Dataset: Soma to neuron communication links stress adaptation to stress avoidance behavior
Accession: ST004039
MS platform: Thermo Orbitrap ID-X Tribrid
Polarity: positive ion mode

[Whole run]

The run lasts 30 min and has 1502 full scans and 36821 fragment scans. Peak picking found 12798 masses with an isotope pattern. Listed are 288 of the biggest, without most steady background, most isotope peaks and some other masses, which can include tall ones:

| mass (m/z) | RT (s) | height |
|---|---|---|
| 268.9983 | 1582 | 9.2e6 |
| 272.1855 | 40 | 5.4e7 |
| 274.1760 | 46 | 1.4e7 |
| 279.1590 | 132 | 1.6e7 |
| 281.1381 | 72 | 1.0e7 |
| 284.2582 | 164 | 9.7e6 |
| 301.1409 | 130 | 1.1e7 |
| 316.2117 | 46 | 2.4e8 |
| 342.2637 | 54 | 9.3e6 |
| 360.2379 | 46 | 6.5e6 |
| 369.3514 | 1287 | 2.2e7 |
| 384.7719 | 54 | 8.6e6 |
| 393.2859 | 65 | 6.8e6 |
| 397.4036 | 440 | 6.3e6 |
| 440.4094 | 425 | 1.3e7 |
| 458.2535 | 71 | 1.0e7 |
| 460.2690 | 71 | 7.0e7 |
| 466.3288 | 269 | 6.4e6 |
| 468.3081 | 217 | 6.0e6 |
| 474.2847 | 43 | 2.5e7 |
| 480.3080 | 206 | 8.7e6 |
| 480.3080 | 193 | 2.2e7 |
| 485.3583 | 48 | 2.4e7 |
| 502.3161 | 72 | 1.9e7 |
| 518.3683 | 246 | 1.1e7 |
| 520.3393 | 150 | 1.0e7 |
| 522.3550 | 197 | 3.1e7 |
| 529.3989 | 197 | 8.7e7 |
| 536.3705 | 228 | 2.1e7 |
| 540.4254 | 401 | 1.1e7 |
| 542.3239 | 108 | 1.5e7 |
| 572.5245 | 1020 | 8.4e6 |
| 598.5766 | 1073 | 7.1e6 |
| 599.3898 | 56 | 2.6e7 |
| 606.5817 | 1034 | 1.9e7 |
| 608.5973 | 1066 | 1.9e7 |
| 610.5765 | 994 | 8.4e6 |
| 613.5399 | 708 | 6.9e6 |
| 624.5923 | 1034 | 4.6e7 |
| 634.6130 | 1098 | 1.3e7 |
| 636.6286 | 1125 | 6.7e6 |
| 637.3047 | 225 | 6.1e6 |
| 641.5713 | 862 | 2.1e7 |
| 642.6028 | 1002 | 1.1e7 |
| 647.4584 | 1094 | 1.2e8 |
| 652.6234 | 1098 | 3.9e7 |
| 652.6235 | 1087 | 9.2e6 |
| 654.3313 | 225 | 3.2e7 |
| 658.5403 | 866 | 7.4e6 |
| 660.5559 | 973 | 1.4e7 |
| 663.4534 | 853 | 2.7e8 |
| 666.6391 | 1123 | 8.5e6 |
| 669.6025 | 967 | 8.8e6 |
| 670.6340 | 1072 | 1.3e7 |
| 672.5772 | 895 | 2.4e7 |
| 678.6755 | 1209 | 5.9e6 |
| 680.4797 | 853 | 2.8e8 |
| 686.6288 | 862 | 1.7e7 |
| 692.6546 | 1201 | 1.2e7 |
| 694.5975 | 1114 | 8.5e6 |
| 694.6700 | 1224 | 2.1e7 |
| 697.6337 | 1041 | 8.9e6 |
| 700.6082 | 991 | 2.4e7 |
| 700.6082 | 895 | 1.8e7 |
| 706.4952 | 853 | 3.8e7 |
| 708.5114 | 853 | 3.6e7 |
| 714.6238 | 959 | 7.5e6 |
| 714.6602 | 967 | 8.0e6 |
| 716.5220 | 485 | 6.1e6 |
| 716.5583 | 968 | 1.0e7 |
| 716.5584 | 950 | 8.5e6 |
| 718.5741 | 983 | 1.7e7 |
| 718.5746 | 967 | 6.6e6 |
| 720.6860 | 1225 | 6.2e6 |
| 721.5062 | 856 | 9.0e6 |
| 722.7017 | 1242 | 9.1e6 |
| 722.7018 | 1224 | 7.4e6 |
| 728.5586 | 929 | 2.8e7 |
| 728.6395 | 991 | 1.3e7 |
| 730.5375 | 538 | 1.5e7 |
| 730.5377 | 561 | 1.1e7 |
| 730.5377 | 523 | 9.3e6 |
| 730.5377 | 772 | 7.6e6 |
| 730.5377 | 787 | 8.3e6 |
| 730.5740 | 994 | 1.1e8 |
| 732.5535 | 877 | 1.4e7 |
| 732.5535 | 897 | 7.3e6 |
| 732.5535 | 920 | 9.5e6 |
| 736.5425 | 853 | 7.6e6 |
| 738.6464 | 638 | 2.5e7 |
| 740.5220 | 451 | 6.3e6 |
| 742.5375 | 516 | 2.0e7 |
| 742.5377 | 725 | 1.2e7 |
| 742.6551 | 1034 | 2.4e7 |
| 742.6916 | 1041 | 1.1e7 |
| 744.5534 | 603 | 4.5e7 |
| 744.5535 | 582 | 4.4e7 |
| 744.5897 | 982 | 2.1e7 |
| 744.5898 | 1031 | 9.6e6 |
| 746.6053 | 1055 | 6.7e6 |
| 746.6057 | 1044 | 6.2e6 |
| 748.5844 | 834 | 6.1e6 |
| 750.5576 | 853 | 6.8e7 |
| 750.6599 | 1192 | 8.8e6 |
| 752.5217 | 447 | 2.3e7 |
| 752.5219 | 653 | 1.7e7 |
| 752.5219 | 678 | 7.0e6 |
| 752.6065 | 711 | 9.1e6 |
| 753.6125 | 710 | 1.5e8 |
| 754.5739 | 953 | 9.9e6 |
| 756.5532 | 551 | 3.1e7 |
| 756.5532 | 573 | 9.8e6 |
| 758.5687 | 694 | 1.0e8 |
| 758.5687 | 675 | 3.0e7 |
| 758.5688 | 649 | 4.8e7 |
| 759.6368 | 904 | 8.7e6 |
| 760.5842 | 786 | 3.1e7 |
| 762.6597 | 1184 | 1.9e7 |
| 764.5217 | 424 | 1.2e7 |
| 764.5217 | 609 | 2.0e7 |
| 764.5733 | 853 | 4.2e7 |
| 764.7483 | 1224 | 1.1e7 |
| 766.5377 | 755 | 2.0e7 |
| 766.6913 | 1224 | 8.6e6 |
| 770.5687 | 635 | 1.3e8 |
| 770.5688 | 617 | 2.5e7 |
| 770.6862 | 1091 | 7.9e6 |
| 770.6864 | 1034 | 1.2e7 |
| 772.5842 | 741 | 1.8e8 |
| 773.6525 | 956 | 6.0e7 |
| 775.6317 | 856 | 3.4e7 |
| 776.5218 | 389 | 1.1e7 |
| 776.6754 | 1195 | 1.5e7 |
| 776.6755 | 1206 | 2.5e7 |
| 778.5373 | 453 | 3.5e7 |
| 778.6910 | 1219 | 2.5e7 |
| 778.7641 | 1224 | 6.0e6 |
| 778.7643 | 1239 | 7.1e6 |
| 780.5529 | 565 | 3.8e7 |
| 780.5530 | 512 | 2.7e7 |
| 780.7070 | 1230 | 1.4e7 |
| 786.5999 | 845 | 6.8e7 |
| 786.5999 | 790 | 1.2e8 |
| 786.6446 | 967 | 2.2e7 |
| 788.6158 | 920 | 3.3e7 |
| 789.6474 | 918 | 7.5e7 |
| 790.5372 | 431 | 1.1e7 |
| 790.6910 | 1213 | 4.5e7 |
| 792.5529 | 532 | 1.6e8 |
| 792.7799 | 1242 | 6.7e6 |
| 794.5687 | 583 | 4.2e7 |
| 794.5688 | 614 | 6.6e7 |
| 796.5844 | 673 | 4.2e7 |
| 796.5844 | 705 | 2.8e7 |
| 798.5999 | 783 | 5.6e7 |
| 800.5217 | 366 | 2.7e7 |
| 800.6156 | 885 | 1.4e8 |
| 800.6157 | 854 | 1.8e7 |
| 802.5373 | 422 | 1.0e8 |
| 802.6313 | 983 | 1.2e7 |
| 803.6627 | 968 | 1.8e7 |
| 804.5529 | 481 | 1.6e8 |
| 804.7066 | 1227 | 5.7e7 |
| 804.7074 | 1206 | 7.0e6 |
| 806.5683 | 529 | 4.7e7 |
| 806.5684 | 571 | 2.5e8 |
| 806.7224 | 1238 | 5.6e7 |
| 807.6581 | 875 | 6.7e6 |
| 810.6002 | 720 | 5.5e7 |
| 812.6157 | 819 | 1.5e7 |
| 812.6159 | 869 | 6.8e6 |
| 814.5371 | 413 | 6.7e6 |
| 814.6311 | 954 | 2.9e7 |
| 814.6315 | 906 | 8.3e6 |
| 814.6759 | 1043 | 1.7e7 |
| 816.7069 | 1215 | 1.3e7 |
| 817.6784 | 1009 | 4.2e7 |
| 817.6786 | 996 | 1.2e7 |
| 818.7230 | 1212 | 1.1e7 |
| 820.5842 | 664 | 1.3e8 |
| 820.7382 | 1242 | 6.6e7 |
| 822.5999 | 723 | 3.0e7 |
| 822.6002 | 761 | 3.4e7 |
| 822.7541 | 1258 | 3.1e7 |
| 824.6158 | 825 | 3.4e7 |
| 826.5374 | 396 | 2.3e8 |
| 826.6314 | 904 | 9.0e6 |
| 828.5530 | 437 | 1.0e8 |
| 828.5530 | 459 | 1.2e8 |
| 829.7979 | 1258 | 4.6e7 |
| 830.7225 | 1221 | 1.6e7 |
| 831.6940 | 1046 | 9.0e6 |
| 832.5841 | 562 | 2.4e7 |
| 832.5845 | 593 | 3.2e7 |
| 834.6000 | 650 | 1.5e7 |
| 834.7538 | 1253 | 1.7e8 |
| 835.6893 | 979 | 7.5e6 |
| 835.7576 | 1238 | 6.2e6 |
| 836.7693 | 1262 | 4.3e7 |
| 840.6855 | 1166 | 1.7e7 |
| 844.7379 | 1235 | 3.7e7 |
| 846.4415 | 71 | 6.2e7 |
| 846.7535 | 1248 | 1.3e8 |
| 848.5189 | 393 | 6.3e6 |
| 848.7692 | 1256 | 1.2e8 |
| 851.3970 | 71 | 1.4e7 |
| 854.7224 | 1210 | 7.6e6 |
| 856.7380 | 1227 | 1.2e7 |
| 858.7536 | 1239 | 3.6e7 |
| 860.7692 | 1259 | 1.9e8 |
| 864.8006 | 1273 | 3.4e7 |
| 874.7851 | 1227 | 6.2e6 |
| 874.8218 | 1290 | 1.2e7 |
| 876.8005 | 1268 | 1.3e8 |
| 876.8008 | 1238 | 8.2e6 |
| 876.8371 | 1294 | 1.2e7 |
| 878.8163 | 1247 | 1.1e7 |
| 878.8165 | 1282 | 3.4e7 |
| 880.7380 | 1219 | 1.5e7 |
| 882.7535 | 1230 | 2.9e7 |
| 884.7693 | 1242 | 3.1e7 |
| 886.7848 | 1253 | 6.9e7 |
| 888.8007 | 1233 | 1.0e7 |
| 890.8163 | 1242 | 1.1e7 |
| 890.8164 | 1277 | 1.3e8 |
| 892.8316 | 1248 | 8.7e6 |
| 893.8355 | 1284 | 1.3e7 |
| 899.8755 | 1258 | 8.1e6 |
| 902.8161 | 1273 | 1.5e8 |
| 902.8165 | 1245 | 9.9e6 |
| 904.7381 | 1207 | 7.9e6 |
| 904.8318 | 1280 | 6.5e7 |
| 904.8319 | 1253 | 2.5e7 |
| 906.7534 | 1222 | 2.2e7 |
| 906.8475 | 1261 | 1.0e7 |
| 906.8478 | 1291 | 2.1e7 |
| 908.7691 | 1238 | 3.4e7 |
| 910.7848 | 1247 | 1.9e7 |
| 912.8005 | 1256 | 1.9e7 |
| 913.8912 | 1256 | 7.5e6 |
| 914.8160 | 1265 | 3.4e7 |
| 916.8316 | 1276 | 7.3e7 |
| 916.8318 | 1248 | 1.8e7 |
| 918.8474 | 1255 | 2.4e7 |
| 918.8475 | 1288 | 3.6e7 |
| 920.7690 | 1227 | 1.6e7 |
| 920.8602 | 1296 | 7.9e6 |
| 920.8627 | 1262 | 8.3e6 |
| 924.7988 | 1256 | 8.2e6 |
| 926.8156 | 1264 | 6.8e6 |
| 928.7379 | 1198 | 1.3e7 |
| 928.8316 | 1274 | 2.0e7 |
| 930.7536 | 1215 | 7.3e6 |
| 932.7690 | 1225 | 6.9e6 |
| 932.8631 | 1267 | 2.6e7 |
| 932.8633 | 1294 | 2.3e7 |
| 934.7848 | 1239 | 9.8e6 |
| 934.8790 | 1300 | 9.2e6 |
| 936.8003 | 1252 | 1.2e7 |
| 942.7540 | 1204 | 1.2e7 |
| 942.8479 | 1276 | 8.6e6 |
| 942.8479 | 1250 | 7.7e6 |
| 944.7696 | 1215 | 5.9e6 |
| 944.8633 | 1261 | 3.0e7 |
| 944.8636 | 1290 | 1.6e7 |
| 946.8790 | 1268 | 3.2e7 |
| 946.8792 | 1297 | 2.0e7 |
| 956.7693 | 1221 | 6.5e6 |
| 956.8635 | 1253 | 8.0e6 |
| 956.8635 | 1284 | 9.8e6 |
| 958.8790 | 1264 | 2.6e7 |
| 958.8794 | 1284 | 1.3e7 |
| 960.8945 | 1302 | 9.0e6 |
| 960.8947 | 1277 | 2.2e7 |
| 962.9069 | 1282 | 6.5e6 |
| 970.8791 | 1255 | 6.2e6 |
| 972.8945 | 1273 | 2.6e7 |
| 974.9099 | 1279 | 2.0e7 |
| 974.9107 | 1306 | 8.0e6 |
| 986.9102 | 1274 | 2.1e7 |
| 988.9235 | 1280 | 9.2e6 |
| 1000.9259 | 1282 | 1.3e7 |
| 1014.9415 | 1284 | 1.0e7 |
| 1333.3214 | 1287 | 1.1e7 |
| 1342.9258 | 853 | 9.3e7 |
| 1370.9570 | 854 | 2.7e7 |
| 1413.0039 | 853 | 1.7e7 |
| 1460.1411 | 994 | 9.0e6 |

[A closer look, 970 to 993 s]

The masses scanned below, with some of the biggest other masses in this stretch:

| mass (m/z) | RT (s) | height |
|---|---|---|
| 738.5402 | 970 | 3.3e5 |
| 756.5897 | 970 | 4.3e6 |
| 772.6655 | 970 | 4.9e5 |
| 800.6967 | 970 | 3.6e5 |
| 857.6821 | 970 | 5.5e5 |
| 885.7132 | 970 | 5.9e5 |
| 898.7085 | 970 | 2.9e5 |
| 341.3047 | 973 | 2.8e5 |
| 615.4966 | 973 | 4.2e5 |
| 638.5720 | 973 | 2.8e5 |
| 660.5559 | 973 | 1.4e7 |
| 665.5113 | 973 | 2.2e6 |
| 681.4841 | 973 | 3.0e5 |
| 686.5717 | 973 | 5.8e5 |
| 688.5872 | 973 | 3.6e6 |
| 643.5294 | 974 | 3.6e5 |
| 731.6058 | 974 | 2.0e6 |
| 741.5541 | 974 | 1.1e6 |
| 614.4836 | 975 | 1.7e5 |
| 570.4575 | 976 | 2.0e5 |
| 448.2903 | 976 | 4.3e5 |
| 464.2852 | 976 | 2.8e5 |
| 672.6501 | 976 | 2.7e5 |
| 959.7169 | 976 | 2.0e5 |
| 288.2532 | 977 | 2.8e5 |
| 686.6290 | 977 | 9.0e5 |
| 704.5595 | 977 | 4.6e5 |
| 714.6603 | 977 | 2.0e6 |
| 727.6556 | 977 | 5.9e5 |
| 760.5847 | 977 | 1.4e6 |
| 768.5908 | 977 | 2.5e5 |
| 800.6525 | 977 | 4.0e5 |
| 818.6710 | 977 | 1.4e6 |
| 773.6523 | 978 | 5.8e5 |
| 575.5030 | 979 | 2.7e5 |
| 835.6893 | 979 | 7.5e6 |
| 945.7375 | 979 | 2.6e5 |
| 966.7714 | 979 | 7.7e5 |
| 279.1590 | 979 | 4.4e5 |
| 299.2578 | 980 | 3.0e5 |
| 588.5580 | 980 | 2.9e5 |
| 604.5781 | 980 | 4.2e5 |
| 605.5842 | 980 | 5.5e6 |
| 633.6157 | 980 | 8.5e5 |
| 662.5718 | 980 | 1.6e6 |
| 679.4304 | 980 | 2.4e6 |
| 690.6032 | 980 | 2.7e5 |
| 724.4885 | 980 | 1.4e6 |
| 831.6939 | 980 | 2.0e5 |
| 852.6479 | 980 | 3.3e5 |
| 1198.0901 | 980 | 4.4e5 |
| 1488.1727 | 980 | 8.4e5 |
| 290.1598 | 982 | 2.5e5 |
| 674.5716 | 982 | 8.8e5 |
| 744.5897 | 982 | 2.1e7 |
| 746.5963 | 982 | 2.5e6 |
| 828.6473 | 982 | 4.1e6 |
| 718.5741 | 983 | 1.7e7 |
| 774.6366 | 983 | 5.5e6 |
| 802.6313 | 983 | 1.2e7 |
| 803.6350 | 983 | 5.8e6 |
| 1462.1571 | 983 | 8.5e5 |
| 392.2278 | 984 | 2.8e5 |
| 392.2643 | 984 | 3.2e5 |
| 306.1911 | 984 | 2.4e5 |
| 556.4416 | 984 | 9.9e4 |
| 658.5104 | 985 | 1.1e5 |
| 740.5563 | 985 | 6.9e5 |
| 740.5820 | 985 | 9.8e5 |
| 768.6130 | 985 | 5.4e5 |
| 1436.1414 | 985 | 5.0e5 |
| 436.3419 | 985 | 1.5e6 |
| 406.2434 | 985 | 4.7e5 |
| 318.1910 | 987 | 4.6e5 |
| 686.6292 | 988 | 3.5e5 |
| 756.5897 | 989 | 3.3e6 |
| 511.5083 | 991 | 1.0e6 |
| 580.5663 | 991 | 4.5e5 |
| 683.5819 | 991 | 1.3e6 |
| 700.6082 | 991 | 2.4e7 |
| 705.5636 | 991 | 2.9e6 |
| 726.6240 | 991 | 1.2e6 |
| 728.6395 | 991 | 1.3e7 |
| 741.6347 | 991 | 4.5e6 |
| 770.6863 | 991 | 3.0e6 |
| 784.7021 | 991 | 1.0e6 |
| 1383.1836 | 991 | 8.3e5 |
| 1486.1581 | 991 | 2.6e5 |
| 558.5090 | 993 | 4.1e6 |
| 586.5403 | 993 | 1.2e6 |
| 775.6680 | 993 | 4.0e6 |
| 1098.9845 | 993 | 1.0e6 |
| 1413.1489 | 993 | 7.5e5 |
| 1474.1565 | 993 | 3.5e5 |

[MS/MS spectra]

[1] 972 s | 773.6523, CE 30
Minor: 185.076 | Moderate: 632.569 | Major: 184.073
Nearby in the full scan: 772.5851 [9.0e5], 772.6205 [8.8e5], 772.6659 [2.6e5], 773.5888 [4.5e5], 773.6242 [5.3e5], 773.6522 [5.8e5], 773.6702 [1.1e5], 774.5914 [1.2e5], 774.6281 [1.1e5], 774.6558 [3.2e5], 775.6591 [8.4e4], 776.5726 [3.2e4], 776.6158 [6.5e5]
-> Lipid SM 39:1;O2 (C44H89N2O6P, [M+H]+); chains and positions are not fixed.
Fragment ions: 184.073 C5H15NO4P+

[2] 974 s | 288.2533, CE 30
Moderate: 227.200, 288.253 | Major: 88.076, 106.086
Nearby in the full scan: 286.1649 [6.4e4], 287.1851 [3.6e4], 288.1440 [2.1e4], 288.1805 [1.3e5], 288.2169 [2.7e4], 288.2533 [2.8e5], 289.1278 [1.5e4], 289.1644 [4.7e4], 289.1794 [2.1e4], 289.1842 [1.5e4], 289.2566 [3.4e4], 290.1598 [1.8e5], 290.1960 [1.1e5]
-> [M+H]+ of C16H33NO3: Lauryl diethanolamide, CCCCCCCCCCCC(=O)N(CCO)CCO, or an isomer much like it.
Fragment ions: 288.253 precursor; 227.200 C14H27O2+ (loss of C2H7NO); 106.086 C4H12NO2+ (loss of C12H22O); 88.076 C4H10NO+
Possible structures for C16H33NO3 [M+H]+ (probability): Lauryl diethanolamide, CCCCCCCCCCCC(=O)N(CCO)CCO 0.16; not listed 0.84

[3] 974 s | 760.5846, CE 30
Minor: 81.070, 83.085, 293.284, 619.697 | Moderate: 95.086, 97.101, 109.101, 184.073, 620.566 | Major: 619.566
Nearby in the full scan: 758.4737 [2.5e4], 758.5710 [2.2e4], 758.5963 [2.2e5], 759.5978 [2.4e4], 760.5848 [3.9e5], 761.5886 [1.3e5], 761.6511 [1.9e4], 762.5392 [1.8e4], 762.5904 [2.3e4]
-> Ion formula C42H83NO8P+; adduct and structure open. Likely class: Glycerophospholipids.
Fragment ions: 619.566 C40H75O4+ (loss of C2H8NO4P); 293.284 C20H37O+; 184.073 C5H15NO4P+; 109.101 C8H13+; 97.101 C7H13+; 95.086 C7H11+; 83.085 C6H11+; 81.070 C6H9+

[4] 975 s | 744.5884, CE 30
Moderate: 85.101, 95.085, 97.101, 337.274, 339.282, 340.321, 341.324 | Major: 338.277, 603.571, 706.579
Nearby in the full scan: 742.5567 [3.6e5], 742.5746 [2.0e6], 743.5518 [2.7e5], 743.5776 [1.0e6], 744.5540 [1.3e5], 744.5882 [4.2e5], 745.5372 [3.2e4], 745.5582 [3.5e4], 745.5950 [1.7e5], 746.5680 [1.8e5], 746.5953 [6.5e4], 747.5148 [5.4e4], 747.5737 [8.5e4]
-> Ion C42H83NO7P+, likely [M+H]+ of C42H82NO7P; structure open.
Fragment ions: 603.571 C40H75O3+ (loss of C2H8NO4P); 340.321 C21H42NO2+; 97.101 C7H13+; 95.085 C7H11+; 85.101 C6H13+

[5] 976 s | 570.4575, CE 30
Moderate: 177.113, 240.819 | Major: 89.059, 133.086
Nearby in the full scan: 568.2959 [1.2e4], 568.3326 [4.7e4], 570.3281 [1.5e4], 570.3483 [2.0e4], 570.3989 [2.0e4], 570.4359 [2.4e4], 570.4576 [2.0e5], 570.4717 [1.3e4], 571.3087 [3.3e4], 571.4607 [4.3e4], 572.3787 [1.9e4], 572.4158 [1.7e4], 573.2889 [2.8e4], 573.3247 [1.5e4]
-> Ion C29H64NO9+, likely [M+NH4]+ of C29H60O9; structure open.
Fragment ions: 177.113 C8H17O4+; 133.086 C6H13O3+; 89.059 C4H9O2+
Possible structures for C29H60O9 [M+NH4]+ (probability): CCCCCCCCCCCC(C)OCCOCCOCCOCCOCCOCCOCCOCCO 0.26; CCCCCCCCCCCCCOCCOCCOCCOCCOCCOCCOCCOCCO 0.14; CCCCCCCCCCC(CC)OCCOCCOCCOCCOCCOCCOCCOCCO (in silico) 0.04; CCCCCCC(CCCCCC)OCCOCCOCCOCCOCCOCCOCCOCCO (in silico) 0.03; not listed 0.53

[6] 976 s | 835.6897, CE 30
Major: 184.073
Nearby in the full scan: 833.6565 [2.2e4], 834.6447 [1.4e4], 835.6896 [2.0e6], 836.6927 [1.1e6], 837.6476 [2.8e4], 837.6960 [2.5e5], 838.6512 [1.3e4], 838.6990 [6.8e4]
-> Ion formula C46H96N2O8P+; adduct and structure open.
Fragment ions: 184.073 C5H15NO4P+

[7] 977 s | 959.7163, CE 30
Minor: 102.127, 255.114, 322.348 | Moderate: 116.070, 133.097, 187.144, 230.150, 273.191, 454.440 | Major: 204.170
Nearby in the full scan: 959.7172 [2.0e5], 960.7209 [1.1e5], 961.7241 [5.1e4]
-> Fragments with one fitting formula: 133.097 C5H13N2O2+, 116.070 C5H10NO2+, 102.127 C6H16N+. Formula: undetermined. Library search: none.

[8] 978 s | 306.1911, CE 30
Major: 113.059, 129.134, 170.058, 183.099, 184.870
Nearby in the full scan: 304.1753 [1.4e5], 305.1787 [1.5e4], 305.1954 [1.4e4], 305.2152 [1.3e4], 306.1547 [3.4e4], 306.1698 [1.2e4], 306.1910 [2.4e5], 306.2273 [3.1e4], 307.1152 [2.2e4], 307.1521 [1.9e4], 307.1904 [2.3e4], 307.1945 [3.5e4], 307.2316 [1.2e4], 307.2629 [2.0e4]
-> Best ion formula, uncertain: C14H28NO6+. Another ion of the same compound would help confirm this. Some main peaks are unassigned, so the spectrum may be mixed.

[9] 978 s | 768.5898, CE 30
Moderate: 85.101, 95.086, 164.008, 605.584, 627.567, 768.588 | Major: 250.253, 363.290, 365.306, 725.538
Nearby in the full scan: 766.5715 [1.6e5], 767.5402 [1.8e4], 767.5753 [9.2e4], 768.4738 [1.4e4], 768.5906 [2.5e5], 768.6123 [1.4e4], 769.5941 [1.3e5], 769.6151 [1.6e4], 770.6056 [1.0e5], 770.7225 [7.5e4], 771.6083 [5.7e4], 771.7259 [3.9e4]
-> Best ion formula, uncertain: C44H83NO7P+.
Fragment ions: 768.588 precursor; 605.584 C40H77O3+ (loss of C4H6NO4P); 250.253 C17H32N+; 95.086 C7H11+; 85.101 C6H13+

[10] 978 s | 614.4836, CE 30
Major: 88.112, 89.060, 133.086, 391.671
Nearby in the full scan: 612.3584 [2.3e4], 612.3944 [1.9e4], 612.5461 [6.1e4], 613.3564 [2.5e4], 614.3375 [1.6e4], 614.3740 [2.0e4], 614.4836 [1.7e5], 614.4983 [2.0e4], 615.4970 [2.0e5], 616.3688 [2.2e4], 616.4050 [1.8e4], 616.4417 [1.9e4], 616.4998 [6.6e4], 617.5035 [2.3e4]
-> Best ion formula, uncertain: C31H68NO10+.
Fragment ions: 133.086 C6H13O3+; 89.060 C4H9O2+

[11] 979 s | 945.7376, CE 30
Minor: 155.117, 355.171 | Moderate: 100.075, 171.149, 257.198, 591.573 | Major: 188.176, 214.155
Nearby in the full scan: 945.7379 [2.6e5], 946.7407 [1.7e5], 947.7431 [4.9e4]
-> Fragments with one fitting formula: 171.149 C9H19N2O+, 155.117 C8H15N2O+, 100.075 C5H10NO+. Formula: undetermined. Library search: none.

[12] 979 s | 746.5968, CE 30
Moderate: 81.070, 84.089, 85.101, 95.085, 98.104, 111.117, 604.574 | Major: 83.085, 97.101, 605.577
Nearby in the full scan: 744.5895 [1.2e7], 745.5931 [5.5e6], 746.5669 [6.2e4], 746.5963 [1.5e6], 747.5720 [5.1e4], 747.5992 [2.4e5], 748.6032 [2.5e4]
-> Best ion formula, uncertain: C42H83NO7P+. What was isolated is the M+2 isotope of that ion.

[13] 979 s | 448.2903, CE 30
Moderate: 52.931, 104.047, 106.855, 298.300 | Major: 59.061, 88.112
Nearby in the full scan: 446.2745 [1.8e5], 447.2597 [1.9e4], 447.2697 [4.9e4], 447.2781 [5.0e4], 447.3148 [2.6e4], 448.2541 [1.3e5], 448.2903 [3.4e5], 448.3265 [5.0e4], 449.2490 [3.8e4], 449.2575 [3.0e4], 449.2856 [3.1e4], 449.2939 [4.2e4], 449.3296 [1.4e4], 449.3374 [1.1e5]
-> Fragments with one fitting formula: 88.112 C5H14N+, 59.061 C2H7N2+. Formula: undetermined. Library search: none.

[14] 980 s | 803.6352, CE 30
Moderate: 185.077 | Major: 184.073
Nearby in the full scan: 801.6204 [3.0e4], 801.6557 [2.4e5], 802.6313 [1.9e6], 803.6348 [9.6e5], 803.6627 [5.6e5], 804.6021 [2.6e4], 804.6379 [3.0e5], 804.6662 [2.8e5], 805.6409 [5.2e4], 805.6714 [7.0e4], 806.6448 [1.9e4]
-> Likely the lipid PC 37:1 (C45H88NO8P, [M+H]+). What was isolated is the M+1 isotope of that ion.

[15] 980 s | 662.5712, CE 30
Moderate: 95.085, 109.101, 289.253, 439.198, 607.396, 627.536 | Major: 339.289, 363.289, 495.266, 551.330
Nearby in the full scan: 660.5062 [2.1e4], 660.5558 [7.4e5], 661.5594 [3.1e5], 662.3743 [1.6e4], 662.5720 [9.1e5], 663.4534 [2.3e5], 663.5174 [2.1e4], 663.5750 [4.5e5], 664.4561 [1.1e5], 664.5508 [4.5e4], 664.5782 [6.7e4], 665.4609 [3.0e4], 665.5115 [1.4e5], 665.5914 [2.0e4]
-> The fragments point to diacylglycerol: DG 18:1_20:3, C41H72O5, [M+NH4]+.
Fragment ions: 363.289 C23H39O3+; 339.289 C21H39O3+; 289.253 C20H33O+; 109.101 C8H13+; 95.085 C7H11+

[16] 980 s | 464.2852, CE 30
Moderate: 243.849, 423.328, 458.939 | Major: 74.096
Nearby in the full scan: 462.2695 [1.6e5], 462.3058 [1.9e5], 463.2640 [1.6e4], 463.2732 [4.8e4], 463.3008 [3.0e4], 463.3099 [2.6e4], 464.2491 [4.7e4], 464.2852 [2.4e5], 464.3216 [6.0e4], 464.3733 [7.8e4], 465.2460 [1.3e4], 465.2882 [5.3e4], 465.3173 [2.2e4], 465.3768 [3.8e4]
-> Best ion formula, uncertain: C22H42NO9+. Another ion of the same compound would help confirm this.
Fragment ions: 74.096 C4H12N+

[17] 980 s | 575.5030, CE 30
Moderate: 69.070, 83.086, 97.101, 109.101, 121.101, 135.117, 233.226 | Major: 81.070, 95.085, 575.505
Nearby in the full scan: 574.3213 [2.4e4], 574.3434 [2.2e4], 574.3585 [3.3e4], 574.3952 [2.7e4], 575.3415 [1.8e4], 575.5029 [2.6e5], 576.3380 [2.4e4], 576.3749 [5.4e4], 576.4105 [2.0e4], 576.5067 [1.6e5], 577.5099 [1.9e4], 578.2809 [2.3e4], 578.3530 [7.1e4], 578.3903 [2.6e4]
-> Ion formula C37H67O4+; adduct and structure open. This scan alone may not settle the call.
Fragment ions: 575.505 precursor; 233.226 C17H29+; 135.117 C10H15+; 121.101 C9H13+; 109.101 C8H13+; 97.101 C7H13+; 95.085 C7H11+; 83.086 C6H11+; 81.070 C6H9+; 69.070 C5H9+

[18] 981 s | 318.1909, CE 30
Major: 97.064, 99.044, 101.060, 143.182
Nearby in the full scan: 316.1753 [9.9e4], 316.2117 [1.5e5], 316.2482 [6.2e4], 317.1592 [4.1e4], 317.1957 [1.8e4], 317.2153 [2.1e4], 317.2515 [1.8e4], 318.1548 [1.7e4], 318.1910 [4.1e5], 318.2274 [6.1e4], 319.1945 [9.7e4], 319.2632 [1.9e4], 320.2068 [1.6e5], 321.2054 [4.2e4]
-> Best ion formula, uncertain: C15H28NO6+.
Fragment ions: 101.060 C5H9O2+; 99.044 C5H7O2+; 97.064 C6H9O+

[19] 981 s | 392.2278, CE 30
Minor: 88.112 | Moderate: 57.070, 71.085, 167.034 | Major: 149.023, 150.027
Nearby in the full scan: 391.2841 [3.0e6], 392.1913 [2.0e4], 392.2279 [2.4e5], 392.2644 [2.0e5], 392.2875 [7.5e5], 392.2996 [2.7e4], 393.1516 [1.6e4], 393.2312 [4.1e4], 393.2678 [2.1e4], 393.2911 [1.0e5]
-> Best ion formula, uncertain: C18H34NO8+. The call may need more than this one scan. The spectrum may be mixed.
Fragment ions: 167.034 C8H7O4+; 149.023 C8H5O3+; 71.085 C5H11+; 57.070 C4H9+

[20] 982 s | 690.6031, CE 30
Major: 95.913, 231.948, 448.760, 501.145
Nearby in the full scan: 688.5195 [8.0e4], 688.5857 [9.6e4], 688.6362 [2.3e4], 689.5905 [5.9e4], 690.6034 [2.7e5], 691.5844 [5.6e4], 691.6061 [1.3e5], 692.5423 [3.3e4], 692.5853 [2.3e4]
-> Reads as inorganic or metal-containing ion.

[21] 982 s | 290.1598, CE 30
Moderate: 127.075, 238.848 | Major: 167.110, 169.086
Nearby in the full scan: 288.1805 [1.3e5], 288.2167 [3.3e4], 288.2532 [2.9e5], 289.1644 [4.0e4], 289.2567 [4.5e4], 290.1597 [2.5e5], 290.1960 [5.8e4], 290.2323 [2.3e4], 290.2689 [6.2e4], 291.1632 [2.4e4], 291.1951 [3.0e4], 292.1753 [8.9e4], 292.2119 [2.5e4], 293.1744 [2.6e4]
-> Best ion formula, uncertain: C13H24NO6+.
Fragment ions: 169.086 C9H13O3+ (loss of C4H11NO3); 127.075 C7H11O2+ (loss of C6H13NO4)
Possible structures for C13H23NO6 [M+H]+ (probability): diethyl 2-[(2S)-4-methyl-1-nitropentan-2-yl]propanedioate, CCOC(=O)C(C(=O)OCC)C(CC(C)C)C[N+](=O)[O-] 0.18; not listed 0.82

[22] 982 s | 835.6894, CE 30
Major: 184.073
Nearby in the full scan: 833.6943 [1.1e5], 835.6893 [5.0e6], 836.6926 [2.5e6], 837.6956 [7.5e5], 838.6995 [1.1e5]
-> Ion formula C46H96N2O8P+; adduct and structure open. Likely class: Glycerophospholipids.
Fragment ions: 184.073 C5H15NO4P+

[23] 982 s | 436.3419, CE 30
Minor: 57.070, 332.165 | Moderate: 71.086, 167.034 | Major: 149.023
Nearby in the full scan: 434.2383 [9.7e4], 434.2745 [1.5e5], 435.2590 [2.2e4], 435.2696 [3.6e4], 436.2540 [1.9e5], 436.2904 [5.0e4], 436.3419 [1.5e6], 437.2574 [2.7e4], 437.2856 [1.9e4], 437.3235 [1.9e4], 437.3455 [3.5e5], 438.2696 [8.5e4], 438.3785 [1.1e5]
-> Ion C26H46NO4+, likely [M+NH4]+ of C26H42O4; structure open.
Fragment ions: 167.034 C8H7O4+; 149.023 C8H5O3+; 71.086 C5H11+; 57.070 C4H9+
Possible structures for C26H42O4 [M+NH4]+ (probability): Dinonyl phthalate, CCCCCCCCCOC(=O)c1ccccc1C(=O)OCCCCCCCCC 0.11; Octyl decyl phthalate, CCCCCCCCCCOC(=O)c1ccccc1C(=O)OCCCCCCCC 0.05; 1-O-heptyl 2-O-undecyl benzene-1,2-dicarboxylate, CCCCCCCCCCCOC(=O)c1ccccc1C(=O)OCCCCCCC 0.04; bis(2-ethylheptyl) benzene-1,2-dicarboxylate, CCCCCC(CC)COC(=O)c1ccccc1C(=O)OCC(CC)CCCCC 0.03; not listed 0.77

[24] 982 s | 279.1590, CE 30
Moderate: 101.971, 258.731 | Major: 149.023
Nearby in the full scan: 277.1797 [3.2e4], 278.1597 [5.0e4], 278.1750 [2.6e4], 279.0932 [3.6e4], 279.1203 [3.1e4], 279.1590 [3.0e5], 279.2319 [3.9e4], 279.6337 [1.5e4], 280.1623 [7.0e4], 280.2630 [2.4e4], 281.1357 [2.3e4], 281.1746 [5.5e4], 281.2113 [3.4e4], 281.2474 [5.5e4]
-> Best ion formula, uncertain: C16H23O4+. Likely class: Benzene and substituted derivatives.
Fragment ions: 149.023 C8H5O3+ (loss of C8H18O)
Possible structures for C16H22O4 [M+H]+ (probability): Dibutyl phthalate, CCCCOC(=O)c1ccccc1C(=O)OCCCC 0.26; Diisobutyl phthalate, CC(C)COC(=O)c1ccccc1C(=O)OCC(C)C 0.05; Octyl hydrogen phthalate, CCCCCCCCOC(=O)c1ccccc1C(=O)O 0.05; not listed 0.64

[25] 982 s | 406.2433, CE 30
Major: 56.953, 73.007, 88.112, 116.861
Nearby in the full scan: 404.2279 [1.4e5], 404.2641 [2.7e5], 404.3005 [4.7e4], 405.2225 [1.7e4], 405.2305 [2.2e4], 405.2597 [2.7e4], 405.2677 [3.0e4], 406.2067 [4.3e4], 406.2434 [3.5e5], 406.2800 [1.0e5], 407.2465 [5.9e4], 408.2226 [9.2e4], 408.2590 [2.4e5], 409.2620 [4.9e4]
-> Best ion formula, uncertain: C19H36NO8+. This scan alone may not settle the call.

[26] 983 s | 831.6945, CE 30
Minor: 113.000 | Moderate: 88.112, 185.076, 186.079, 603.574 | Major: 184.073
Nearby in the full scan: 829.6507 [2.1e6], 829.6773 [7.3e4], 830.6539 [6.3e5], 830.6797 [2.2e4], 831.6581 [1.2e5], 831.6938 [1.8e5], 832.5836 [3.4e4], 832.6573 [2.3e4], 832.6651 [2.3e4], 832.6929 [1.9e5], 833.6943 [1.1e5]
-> Ion C47H96N2O7P+, likely [M+H]+ of C47H95N2O7P; structure open.
Fragment ions: 184.073 C5H15NO4P+; 113.000 CH6O4P+; 88.112 C5H14N+

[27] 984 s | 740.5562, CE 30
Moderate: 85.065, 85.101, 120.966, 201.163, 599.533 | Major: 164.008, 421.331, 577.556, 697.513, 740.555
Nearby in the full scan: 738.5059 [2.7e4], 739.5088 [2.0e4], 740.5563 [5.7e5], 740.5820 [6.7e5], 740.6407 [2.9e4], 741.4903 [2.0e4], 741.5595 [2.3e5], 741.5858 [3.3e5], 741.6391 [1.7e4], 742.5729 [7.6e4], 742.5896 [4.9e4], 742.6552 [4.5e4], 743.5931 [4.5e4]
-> Likely the lipid PE O-35:1 (C40H80NO7P, [M+Na]+). The spectrum may be mixed.
Fragment ions: 740.555 precursor; 697.513 C38H75NaO7P+ (loss of C2H5N); 577.556 C38H73O3+ (loss of C2H7NNaO4P); 421.331 C26H45O4+; 201.163 C15H21+; 164.008 C2H8NNaO4P+; 85.101 C6H13+; 85.065 C5H9O+

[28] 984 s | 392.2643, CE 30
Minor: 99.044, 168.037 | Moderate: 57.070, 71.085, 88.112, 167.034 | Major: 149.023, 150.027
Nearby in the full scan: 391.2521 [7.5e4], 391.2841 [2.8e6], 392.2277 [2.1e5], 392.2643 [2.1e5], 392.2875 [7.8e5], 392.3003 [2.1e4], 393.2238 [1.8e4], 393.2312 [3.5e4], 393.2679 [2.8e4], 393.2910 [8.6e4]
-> Best ion formula, uncertain: C19H38NO7+. Another ion of the same compound would help confirm this. The spectrum may be mixed.
Fragment ions: 167.034 C8H7O4+; 149.023 C8H5O3+; 99.044 C5H7O2+; 88.112 C5H14N+; 71.085 C5H11+; 57.070 C4H9+

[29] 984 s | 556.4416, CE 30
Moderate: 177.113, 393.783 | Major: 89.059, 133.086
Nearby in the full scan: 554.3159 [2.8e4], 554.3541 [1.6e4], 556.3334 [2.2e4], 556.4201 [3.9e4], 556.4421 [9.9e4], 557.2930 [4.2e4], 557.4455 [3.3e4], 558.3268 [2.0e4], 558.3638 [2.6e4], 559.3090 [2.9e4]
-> Tentatively Octaethylene glycol monododecyl ether, CCCCCCCCCCCCOCCOCCOCCOCCOCCOCCOCCOCCO or a related isomer (C28H58O9, [M+NH4]+). Likely class: Organooxygen compounds.
Fragment ions: 177.113 C8H17O4+; 133.086 C6H13O3+; 89.059 C4H9O2+
Possible structures for C28H58O9 [M+NH4]+ (probability): Octaethylene glycol monododecyl ether, CCCCCCCCCCCCOCCOCCOCCOCCOCCOCCOCCOCCO 0.45; not listed 0.55

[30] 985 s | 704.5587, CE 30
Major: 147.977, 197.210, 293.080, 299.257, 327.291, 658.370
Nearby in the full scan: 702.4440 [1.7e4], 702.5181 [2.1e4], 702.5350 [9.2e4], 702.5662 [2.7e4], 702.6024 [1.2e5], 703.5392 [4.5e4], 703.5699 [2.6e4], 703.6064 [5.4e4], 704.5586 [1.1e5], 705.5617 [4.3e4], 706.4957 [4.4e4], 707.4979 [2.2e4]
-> Tentatively the lipid PE O-34:1 (C39H78NO7P, [M+H]+).

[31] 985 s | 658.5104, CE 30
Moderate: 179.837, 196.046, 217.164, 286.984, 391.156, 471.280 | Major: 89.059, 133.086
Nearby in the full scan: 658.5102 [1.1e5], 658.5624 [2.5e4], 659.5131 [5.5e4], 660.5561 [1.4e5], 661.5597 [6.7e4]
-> Ion C33H72NO11+, likely [M+NH4]+ of C33H68O11; structure open. Likely class: Organooxygen compounds. This scan alone may not settle the call.
Fragment ions: 133.086 C6H13O3+; 89.059 C4H9O2+

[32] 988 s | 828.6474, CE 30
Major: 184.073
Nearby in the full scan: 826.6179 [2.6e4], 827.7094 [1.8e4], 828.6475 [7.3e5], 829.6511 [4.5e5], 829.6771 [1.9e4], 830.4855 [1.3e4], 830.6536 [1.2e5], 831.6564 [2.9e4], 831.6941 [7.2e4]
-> Best ion formula, uncertain: C47H91NO8P+.
Fragment ions: 184.073 C5H15NO4P+

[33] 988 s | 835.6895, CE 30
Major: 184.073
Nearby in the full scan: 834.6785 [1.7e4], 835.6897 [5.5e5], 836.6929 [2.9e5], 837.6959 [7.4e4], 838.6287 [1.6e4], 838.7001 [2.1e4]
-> Ion formula C46H96N2O8P+; adduct and structure open.
Fragment ions: 184.073 C5H15NO4P+

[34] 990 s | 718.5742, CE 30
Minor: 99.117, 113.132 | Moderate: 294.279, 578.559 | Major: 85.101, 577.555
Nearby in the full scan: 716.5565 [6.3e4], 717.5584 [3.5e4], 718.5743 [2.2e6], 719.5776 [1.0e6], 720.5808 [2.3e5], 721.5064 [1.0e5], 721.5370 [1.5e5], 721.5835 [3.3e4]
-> Elutes with scan 27, and together they fit one molecule, C40H80NO7P, as [M+Na]+ there and [M+H]+ here. That would make the ion C40H81NO7P+.
Fragment ions: 577.555 C38H73O3+ (loss of C2H8NO4P); 294.279 C19H36NO+; 113.132 C8H17+; 99.117 C7H15+; 85.101 C6H13+

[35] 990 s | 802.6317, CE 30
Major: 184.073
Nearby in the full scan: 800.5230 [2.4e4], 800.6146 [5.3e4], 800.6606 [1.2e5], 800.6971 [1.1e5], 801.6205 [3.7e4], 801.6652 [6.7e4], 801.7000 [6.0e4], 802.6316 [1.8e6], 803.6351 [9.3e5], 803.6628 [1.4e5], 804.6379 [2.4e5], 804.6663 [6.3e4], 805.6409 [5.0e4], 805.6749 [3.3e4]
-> Lipid PC 37:1 (C45H88NO8P, [M+H]+); chains and positions are not fixed.
Fragment ions: 184.073 C5H15NO4P+

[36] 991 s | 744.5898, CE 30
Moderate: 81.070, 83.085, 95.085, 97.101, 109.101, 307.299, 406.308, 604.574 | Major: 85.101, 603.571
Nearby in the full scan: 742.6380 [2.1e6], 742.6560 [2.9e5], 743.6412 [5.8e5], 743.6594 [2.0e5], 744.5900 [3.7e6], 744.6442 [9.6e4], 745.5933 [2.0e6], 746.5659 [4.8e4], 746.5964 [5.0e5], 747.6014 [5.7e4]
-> Best ion formula, uncertain: C42H83NO7P+.
Fragment ions: 603.571 C40H75O3+ (loss of C2H8NO4P); 406.308 C21H45NO4P+; 307.299 C21H39O+; 109.101 C8H13+; 97.101 C7H13+; 95.085 C7H11+; 85.101 C6H13+; 83.085 C6H11+; 81.070 C6H9+

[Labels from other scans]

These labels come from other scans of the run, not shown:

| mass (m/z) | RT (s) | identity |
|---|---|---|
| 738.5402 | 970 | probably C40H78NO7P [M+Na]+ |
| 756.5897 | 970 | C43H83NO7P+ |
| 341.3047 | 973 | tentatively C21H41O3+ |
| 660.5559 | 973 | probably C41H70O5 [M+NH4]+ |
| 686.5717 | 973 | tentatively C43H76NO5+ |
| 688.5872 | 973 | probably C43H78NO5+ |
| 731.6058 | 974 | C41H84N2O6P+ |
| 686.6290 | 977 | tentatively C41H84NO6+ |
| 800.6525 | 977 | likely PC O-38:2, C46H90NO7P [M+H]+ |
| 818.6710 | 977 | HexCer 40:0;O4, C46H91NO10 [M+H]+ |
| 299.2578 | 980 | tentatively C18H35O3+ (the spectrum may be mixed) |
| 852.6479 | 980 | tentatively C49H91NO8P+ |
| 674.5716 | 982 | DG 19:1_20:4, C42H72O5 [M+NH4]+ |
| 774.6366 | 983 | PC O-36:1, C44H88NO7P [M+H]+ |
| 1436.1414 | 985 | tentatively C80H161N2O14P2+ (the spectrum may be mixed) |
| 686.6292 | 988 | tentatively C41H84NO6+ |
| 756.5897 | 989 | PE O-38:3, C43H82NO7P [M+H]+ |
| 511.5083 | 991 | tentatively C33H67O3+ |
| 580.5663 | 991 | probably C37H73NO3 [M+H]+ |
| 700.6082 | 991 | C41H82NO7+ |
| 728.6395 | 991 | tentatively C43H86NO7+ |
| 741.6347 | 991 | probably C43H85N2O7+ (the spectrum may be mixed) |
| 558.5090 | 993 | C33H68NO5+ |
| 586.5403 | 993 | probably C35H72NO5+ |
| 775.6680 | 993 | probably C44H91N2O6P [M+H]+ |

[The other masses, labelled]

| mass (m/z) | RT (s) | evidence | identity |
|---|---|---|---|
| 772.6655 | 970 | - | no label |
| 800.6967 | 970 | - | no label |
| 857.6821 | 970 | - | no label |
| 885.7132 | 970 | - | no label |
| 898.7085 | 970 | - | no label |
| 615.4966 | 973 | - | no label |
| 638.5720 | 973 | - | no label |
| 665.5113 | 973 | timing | probably [M+Na]+ of the molecule that gives 660.5559 (C41H70O5) |
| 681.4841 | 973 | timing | probably [M+K]+ of the molecule that gives 660.5559 (C41H70O5) |
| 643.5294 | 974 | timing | probably [M+H]+ of the molecule that gives 660.5559 (C41H70O5) |
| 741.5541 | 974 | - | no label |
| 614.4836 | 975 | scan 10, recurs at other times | tentatively C31H68NO10+ (perhaps background, or a peak's tail) |
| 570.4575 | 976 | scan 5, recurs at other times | probably C29H60O9 [M+NH4]+ (perhaps background, or a peak's tail) |
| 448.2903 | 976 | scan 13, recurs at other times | no label (perhaps background, or a peak's tail) |
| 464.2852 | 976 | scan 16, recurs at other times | tentatively C22H42NO9+ (perhaps background, or a peak's tail) |
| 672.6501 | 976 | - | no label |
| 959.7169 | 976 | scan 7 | no label |
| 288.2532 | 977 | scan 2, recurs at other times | Lauryl diethanolamide or an isomer, C16H33NO3 [M+H]+, usually a lab contaminant (perhaps background, or a peak's tail) |
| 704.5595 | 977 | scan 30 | tentatively PE O-34:1, C39H78NO7P [M+H]+ |
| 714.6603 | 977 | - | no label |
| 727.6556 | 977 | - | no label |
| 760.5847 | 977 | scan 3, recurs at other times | C42H83NO8P+ (perhaps background, or a peak's tail) |
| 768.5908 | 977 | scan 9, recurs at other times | tentatively C44H83NO7P+ (perhaps background, or a peak's tail) |
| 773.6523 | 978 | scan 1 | SM 39:1;O2, C44H89N2O6P [M+H]+ |
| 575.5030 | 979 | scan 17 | probably C37H67O4+ |
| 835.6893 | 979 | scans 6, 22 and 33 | C46H96N2O8P+ |
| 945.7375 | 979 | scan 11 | no label |
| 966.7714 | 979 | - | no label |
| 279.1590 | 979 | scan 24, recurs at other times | tentatively C16H23O4+ (perhaps background, or a peak's tail) |
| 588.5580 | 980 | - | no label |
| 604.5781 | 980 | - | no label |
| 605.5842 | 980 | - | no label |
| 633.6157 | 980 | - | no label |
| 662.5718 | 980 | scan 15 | DG 18:1_20:3, C41H72O5 [M+NH4]+ |
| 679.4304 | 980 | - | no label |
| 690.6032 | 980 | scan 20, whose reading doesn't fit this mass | no label |
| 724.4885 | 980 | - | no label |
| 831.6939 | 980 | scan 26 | probably C47H95N2O7P [M+H]+ |
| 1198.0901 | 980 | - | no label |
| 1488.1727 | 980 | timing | probably [2M+H]+ of the molecule that gives 744.5897 (C42H82NO7P) |
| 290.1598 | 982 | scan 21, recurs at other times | tentatively C13H24NO6+ (perhaps background, or a peak's tail) |
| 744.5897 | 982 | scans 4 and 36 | probably C42H82NO7P [M+H]+ |
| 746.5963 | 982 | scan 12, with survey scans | probably an isotope peak of 744.5897 |
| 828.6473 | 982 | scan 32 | tentatively C47H91NO8P+ |
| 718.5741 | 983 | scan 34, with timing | probably [M+H]+ of the molecule that gives 740.5563 (likely PE O-35:1) |
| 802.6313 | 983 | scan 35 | PC 37:1, C45H88NO8P [M+H]+ |
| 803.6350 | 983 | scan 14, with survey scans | probably an isotope peak of 802.6313 |
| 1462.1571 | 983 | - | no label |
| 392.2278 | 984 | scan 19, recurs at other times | tentatively C18H34NO8+ (the spectrum may be mixed) (perhaps background, or a peak's tail) |
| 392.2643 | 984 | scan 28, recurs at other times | tentatively C19H38NO7+ (the spectrum may be mixed) (perhaps background, or a peak's tail) |
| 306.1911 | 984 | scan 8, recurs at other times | tentatively C14H28NO6+ (the spectrum may be mixed) (perhaps background, or a peak's tail) |
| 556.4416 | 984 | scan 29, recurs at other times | tentatively Octaethylene glycol monododecyl ether or an isomer, C28H58O9 [M+NH4]+, usually a lab contaminant (perhaps background, or a peak's tail) |
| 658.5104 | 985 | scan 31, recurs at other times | probably C33H68O11 [M+NH4]+ (perhaps background, or a peak's tail) |
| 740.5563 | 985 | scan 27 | likely PE O-35:1, C40H80NO7P [M+Na]+ (the spectrum may be mixed) |
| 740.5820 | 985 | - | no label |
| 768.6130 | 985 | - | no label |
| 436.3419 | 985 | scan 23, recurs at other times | probably C26H42O4 [M+NH4]+ (perhaps background, or a peak's tail) |
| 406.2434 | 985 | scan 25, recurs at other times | tentatively C19H36NO8+ (perhaps background, or a peak's tail) |
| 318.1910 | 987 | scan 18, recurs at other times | tentatively C15H28NO6+ (perhaps background, or a peak's tail) |
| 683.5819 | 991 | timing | probably [M+H]+ of the molecule that gives 700.6082 (C41H78O7) |
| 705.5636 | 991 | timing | probably [M+Na]+ of the molecule that gives 700.6082 (C41H78O7) |
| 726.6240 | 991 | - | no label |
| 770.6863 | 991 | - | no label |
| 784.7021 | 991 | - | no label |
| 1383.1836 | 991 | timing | probably [2M+NH4]+ of the molecule that gives 700.6082 (C41H78O7) |
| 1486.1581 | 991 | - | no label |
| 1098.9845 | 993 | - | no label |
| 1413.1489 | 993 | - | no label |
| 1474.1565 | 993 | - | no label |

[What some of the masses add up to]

- At 973 s, 4 masses probably come from one molecule, C41H70O5: 660.5559 [M+NH4]+, 643.5294 [M+H]+, 665.5113 [M+Na]+ and 681.4841 [M+K]+.
- At 982 s, 2 masses probably come from one molecule, C42H82NO7P: 744.5897 [M+H]+ and 1488.1727 [2M+H]+.
- At 985 s, 2 masses probably come from one molecule, likely PE O-35:1 (C40H80NO7P): 740.5563 [M+Na]+ and 718.5741 [M+H]+.
- At 991 s, 4 masses probably come from one molecule, C41H78O7: 700.6082 [M+NH4]+, 683.5819 [M+H]+, 705.5636 [M+Na]+ and 1383.1836 [2M+NH4]+.